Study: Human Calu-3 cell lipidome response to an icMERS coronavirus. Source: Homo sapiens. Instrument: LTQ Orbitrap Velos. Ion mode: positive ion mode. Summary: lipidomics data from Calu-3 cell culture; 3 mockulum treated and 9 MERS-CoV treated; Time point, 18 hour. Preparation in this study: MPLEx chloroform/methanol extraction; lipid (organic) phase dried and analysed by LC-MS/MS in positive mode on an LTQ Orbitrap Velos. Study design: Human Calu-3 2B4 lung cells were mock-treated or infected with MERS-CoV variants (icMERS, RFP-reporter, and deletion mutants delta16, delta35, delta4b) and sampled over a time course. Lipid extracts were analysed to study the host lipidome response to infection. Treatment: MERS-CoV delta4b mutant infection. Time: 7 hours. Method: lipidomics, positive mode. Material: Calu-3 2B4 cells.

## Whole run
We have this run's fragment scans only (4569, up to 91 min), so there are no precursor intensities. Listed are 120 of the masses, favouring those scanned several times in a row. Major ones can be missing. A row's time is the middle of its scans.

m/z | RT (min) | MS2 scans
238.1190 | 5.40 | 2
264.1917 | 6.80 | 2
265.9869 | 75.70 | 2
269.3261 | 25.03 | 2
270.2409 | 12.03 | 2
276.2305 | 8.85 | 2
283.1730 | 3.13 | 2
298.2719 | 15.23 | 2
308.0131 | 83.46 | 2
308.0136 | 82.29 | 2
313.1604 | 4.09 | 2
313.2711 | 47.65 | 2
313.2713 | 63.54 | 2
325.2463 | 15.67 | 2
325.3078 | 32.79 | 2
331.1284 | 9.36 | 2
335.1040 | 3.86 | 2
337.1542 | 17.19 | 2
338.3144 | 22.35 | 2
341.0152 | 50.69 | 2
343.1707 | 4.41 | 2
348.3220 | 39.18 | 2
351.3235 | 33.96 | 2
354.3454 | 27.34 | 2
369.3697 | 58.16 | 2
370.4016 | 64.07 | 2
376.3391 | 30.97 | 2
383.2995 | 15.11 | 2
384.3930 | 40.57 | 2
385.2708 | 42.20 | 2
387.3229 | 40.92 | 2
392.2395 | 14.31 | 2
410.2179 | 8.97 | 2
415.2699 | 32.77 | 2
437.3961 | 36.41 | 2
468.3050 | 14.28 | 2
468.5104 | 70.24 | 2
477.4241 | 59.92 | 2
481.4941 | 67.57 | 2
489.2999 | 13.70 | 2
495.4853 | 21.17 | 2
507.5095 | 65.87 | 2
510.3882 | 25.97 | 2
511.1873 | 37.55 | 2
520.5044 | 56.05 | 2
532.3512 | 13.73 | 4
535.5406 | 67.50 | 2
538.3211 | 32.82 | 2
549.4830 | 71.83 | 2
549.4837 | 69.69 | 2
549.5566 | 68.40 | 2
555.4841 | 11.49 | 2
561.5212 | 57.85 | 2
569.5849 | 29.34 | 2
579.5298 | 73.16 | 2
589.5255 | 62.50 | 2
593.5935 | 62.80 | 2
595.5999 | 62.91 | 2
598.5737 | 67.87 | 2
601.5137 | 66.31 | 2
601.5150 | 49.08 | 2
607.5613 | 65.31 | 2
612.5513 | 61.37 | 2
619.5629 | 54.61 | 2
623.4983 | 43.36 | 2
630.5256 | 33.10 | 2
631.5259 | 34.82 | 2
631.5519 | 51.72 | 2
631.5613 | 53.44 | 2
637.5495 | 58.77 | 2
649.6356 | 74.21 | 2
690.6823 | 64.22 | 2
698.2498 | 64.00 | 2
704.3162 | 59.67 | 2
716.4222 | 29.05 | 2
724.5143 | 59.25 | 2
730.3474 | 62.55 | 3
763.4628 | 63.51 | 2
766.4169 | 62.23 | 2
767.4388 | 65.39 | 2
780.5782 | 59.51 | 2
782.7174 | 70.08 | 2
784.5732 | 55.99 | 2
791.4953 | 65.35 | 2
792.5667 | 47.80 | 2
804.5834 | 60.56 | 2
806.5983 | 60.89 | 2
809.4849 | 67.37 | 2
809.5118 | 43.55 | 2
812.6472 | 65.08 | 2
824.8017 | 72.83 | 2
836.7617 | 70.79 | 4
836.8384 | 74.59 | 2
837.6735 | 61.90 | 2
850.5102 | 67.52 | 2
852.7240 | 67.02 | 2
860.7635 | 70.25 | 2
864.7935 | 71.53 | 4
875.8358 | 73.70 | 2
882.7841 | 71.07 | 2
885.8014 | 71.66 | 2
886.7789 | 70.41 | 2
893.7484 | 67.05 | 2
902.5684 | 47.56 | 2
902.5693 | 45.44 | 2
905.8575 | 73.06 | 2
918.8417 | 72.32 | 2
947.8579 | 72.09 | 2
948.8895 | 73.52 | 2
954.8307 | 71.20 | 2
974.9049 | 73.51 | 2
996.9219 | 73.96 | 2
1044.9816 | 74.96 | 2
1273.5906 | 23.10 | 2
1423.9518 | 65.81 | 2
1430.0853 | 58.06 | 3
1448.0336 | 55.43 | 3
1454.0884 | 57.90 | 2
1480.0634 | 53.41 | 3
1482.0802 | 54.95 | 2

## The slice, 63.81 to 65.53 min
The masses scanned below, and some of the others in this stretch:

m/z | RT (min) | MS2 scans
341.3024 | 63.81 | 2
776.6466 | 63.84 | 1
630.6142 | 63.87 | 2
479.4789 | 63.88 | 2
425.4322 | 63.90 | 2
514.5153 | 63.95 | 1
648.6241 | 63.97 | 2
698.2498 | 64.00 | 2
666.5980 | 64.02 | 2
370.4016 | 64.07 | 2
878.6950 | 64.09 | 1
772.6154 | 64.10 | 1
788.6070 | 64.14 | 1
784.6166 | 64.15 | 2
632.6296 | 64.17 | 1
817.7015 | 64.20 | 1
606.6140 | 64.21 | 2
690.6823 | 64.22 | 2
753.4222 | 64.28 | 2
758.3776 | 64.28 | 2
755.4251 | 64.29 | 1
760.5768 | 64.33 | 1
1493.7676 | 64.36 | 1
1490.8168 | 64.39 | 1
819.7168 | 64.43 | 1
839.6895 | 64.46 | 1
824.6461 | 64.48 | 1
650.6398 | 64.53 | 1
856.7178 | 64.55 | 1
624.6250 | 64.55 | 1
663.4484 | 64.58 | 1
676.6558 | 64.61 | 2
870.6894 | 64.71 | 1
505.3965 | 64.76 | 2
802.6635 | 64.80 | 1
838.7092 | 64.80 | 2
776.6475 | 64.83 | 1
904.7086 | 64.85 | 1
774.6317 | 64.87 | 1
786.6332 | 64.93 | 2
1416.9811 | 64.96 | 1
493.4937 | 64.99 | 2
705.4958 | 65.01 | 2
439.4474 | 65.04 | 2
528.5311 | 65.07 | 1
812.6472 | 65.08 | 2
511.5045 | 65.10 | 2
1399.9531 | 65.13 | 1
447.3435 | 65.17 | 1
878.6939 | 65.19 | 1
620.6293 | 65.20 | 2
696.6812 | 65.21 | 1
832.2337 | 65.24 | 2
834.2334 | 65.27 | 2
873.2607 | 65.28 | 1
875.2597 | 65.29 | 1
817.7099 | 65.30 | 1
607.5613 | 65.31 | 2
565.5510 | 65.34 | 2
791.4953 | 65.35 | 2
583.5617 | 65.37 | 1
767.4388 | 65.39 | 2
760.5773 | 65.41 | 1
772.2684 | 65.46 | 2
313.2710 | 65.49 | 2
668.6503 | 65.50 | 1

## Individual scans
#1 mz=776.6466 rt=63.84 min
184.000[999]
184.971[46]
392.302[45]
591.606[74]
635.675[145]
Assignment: A weak lead: PC O-36:0, C44H90NO7P, [M+H]+. This scan alone may not settle the call. Estimated probability 0.60.
Peaks: 591.606 C40H79O2+ | 184.000 C3H7NO6P+

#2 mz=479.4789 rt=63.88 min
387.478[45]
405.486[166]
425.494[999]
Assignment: Best ion formula, uncertain: C32H63O2+. This scan alone may not settle the call. Some main peaks are unassigned, so the spectrum may be mixed.

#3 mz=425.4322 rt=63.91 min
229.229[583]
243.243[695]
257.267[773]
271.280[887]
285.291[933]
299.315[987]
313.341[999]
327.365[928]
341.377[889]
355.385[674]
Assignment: Best ion formula, uncertain: C28H57O2+. Some main peaks are unassigned, so the spectrum may be mixed.

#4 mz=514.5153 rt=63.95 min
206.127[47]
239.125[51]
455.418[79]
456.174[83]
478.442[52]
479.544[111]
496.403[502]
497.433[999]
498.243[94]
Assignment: Best ion formula, uncertain: C32H68NO3+. This scan alone may not settle the call. Some main peaks are unassigned, so the spectrum may be mixed.

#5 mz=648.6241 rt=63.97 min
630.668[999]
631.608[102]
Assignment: The ion is C42H82NO3+. This scan alone may not settle the call. Some main peaks are unassigned, so the spectrum may be mixed.

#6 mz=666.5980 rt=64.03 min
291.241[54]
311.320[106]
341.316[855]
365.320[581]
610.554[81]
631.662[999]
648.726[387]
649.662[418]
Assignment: The ion is C41H80NO5+. This scan alone may not settle the call. Some main peaks are unassigned, so the spectrum may be mixed.

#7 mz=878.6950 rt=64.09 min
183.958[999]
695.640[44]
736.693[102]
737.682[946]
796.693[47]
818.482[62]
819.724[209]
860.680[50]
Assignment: Best ion formula, uncertain: C52H97NO7P+. Another ion of the same compound would help confirm this.

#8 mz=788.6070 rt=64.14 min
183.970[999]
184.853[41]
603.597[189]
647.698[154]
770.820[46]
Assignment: Best ion formula, uncertain: C44H87NO8P+. This scan alone may not settle the call. Some main peaks are unassigned, so the spectrum may be mixed.

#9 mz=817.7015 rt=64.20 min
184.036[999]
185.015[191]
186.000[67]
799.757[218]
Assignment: Best ion formula, uncertain: C47H96N2O6P+. The selected precursor is its M+2 isotope peak. Estimated probability 0.75.

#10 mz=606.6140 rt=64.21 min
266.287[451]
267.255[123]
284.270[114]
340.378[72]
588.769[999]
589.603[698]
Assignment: The ion is C40H80NO2+. This scan alone may not settle the call. Some main peaks are unassigned, so the spectrum may be mixed.

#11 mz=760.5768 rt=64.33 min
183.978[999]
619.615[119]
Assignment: A weak lead: PC 34:1, C42H82NO8P, [M+H]+. This scan alone may not settle the call. Estimated probability 0.66.

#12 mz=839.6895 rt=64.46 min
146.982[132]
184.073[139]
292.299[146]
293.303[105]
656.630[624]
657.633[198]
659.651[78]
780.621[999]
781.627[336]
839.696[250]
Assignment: Ion C47H97N2NaO6P+, likely [M+Na]+ of C47H97N2O6P; structure open. Estimated probability 0.73. Likely class: Sphingolipids.
Peaks: 839.696 C47H97N2NaO6P+ (precursor) | 780.621 C44H88NNaO6P+ (C3H9N lost) | 292.299 C20H38N+ | 146.982 C2H5NaO4P+

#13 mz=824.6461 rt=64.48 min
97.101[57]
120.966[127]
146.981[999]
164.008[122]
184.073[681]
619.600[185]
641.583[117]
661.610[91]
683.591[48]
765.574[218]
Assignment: A weak lead: PC O-38:1, C46H92NO7P, [M+Na]+. Estimated probability 0.58.
Peaks: 765.574 C43H83NaO7P+ (C3H9N lost) | 164.008 C2H8NNaO4P+ | 146.981 C2H5NaO4P+ | 97.101 C7H13+

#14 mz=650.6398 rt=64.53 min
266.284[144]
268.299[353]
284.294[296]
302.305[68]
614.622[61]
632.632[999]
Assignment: A weak lead: Cer 42:1;O2, C42H83NO3, [M+H]+. Estimated probability 0.67.
Peaks: 632.632 C42H82NO2+ (H2O lost) | 614.622 C42H80NO+ (2 H2O lost) | 302.305 C18H40NO2+ | 284.294 C18H38NO+ | 268.299 C18H38N+ | 266.284 C18H36N+

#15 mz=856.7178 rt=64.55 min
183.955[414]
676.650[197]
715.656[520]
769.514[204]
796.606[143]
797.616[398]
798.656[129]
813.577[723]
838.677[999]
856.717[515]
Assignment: Best ion formula, uncertain: C50H98NO9+. This scan alone may not settle the call. Some main peaks are unassigned, so the spectrum may be mixed.

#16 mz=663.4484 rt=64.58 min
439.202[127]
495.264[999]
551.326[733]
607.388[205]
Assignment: Likely Tris(2,4-di-tert-butylphenyl)phosphate, CC(C)(C)c1ccc(OP(=O)(Oc2ccc(C(C)(C)C)cc2C(C)(C)C)Oc2ccc(C(C)(C)C)cc2C(C)(C)C)c(C(C)(C)C)c1 or a close isomer (C42H63O4P, [M+H]+). Estimated probability 0.75. Likely class: Organic phosphoric acids and derivatives.
Chance of each structure for C42H63O4P [M+H]+: Tris(2,4-di-tert-butylphenyl)phosphate, CC(C)(C)c1ccc(OP(=O)(Oc2ccc(C(C)(C)C)cc2C(C)(C)C)Oc2ccc(C(C)(C)C)cc2C(C)(C)C)c(C(C)(C)C)c1: 0.40 | tris(3,5-ditert-butylphenyl) phosphate, CC(C)(C)c1cc(OP(=O)(Oc2cc(C(C)(C)C)cc(C(C)(C)C)c2)Oc2cc(C(C)(C)C)cc(C(C)(C)C)c2)cc(C(C)(C)C)c1: 0.04 | something else: 0.56
Peaks: 607.388 C38H56O4P+ (C4H8 lost) | 551.326 C34H48O4P+ | 495.264 C30H40O4P+ | 439.202 C26H32O4P+

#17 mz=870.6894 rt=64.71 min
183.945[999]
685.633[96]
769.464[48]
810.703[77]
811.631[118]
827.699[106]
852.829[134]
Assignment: Best ion formula, uncertain: C50H97NO8P+. Some main peaks are unassigned, so the spectrum may be mixed.

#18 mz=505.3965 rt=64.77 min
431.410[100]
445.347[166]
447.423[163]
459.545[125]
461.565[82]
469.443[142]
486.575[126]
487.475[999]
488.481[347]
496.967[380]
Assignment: Best ion formula, uncertain: C30H53N2O4+. This scan alone may not settle the call.

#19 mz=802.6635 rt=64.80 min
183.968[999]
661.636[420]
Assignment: Best ion formula, uncertain: C46H93NO7P+. This scan alone may not settle the call. Some main peaks are unassigned, so the spectrum may be mixed.

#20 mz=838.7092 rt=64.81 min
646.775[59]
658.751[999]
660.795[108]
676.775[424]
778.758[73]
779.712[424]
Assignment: The ion is C50H96NO8+. This scan alone may not settle the call. Some main peaks are unassigned, so the spectrum may be mixed.

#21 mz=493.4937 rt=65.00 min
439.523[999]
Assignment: Best ion formula, uncertain: C33H65O2+. This scan alone may not settle the call. Some main peaks are unassigned, so the spectrum may be mixed.

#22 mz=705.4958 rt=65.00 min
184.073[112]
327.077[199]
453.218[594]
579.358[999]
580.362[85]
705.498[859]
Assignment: Best ion formula, uncertain: C45H70O4P+. This scan alone may not settle the call. Estimated probability 0.71.
Chance of each structure for C45H69O4P [M+H]+: tris(4-nonylphenyl) phosphate, CCCCCCCCCc1ccc(OP(=O)(Oc2ccc(CCCCCCCCC)cc2)Oc2ccc(CCCCCCCCC)cc2)cc1: 0.05 | tris(2-nonylphenyl) phosphate, CCCCCCCCCc1ccccc1OP(=O)(Oc1ccccc1CCCCCCCCC)Oc1ccccc1CCCCCCCCC: 0.05 | something else: 0.90
Peaks: 705.498 C45H70O4P+ (precursor) | 579.358 C36H52O4P+ | 453.218 C27H34O4P+ | 327.077 C18H16O4P+

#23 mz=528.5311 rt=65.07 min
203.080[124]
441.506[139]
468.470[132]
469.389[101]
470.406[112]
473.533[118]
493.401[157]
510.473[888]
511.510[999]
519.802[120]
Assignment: Best ion formula, uncertain: C33H70NO3+.

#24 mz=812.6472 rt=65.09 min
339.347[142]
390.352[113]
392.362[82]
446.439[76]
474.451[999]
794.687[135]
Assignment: Ion C47H91NO7P+, likely [M+H]+ of C47H90NO7P; structure open. Estimated probability 0.92. Likely class: Glycerophospholipids. This scan alone may not settle the call.
Peaks: 474.451 C28H60NO4+

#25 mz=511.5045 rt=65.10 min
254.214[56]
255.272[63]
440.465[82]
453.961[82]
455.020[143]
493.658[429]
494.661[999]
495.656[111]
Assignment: The ion is C33H67O3+. This scan alone may not settle the call. Some main peaks are unassigned, so the spectrum may be mixed.

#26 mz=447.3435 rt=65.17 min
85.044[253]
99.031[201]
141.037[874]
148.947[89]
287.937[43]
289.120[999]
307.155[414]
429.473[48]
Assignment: Best ion formula, uncertain: C28H47O4+. This scan alone may not settle the call. Some main peaks are unassigned, so the spectrum may be mixed.

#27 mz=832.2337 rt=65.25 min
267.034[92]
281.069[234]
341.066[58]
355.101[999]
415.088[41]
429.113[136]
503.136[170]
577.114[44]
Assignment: Reads as siloxane background ion. This scan alone may not settle the call. Estimated probability 0.93.

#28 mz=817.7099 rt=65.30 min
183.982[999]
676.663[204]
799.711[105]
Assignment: Best ion formula, uncertain: C47H98N2O6P+. This scan alone may not settle the call. Some main peaks are unassigned, so the spectrum may be mixed.

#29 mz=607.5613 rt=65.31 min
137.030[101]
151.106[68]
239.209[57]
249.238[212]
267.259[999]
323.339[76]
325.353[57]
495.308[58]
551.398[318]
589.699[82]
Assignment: The ion is C39H75O4+. This scan alone may not settle the call.

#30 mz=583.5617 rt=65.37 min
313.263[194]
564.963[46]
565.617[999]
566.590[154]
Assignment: Best ion formula, uncertain: C37H75O4+. This scan alone may not settle the call. Some main peaks are unassigned, so the spectrum may be mixed.

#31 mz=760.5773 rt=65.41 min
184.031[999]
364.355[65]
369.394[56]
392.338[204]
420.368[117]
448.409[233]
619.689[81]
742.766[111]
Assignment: Best ion formula, uncertain: C42H83NO8P+. This scan alone may not settle the call. Estimated probability 0.54.
Peaks: 420.368 C23H50NO5+ | 364.355 C24H46NO+

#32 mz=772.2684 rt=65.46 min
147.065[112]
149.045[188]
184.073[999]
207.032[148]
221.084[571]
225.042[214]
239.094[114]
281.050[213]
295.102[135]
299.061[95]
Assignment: Reads as siloxane background ion. Estimated probability 0.95.

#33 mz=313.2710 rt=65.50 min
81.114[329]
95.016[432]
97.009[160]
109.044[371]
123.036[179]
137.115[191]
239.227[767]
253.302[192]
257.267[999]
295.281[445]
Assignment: Best ion formula, uncertain: C19H37O3+. This scan alone may not settle the call. Some main peaks are unassigned, so the spectrum may be mixed.

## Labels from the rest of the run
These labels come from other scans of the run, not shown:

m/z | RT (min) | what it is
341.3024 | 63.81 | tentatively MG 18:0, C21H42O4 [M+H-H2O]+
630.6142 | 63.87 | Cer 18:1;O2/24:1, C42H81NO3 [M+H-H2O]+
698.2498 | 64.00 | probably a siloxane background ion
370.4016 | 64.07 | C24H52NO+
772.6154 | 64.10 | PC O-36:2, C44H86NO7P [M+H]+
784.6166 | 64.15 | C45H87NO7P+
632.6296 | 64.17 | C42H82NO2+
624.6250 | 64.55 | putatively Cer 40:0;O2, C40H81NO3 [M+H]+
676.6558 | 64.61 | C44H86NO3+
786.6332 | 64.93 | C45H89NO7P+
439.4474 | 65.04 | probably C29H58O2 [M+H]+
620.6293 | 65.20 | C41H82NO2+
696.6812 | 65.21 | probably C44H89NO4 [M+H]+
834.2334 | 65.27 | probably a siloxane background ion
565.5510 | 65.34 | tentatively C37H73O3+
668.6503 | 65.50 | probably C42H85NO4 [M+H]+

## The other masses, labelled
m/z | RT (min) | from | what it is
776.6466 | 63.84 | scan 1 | tentatively PC O-36:0, C44H90NO7P [M+H]+
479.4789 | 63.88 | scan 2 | tentatively C32H63O2+ (the spectrum may be mixed)
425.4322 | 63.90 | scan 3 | tentatively C28H57O2+ (the spectrum may be mixed)
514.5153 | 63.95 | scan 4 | tentatively C32H68NO3+ (the spectrum may be mixed)
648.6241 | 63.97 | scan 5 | probably C42H82NO3+ (the spectrum may be mixed)
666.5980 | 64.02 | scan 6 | probably C41H80NO5+ (the spectrum may be mixed)
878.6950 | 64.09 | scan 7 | tentatively C52H97NO7P+
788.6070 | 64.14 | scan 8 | tentatively C44H87NO8P+ (the spectrum may be mixed)
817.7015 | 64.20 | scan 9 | perhaps an isotope peak of C47H96N2O6P+
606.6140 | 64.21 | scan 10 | probably C40H80NO2+ (the spectrum may be mixed)
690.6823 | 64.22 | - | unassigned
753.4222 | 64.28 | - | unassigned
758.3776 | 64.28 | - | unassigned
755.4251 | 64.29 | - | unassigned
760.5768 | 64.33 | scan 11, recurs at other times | tentatively PC 34:1, C42H82NO8P [M+H]+ (perhaps background, or a peak's tail)
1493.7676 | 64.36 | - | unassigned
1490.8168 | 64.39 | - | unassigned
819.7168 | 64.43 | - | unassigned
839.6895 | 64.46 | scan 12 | probably C47H97N2O6P [M+Na]+
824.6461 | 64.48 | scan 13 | tentatively PC O-38:1, C46H92NO7P [M+Na]+
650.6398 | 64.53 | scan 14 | tentatively Cer 42:1;O2, C42H83NO3 [M+H]+
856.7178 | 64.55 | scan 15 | tentatively C50H98NO9+ (the spectrum may be mixed)
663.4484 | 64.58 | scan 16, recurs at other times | likely Tris(2,4-di-tert-butylphenyl)phosphate or an isomer, C42H63O4P [M+H]+, usually a lab contaminant (perhaps background, or a peak's tail)
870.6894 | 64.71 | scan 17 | tentatively C50H97NO8P+ (the spectrum may be mixed)
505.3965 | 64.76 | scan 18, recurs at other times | tentatively C30H53N2O4+ (perhaps background, or a peak's tail)
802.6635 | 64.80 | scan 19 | tentatively C46H93NO7P+ (the spectrum may be mixed)
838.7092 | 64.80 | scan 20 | probably C50H96NO8+ (the spectrum may be mixed)
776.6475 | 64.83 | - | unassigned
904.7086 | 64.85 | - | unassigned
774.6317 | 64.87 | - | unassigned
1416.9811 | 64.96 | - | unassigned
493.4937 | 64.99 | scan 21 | tentatively C33H65O2+ (the spectrum may be mixed)
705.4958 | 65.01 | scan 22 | tentatively C45H70O4P+
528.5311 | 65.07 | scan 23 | tentatively C33H70NO3+
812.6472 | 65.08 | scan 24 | probably C47H90NO7P [M+H]+
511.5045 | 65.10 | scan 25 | probably C33H67O3+ (the spectrum may be mixed)
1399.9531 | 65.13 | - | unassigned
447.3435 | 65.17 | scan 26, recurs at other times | tentatively C28H47O4+ (the spectrum may be mixed) (perhaps background, or a peak's tail)
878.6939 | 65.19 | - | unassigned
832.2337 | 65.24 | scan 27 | probably a siloxane background ion
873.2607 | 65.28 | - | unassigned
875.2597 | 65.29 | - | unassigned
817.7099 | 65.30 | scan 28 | tentatively C47H98N2O6P+ (the spectrum may be mixed)
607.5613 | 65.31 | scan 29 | probably C39H75O4+
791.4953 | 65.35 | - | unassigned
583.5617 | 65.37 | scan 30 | tentatively C37H75O4+ (the spectrum may be mixed)
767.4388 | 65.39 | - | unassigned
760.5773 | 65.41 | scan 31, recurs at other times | tentatively C42H83NO8P+ (perhaps background, or a peak's tail)
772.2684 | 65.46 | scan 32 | probably a siloxane background ion
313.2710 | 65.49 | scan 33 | tentatively C19H37O3+ (the spectrum may be mixed)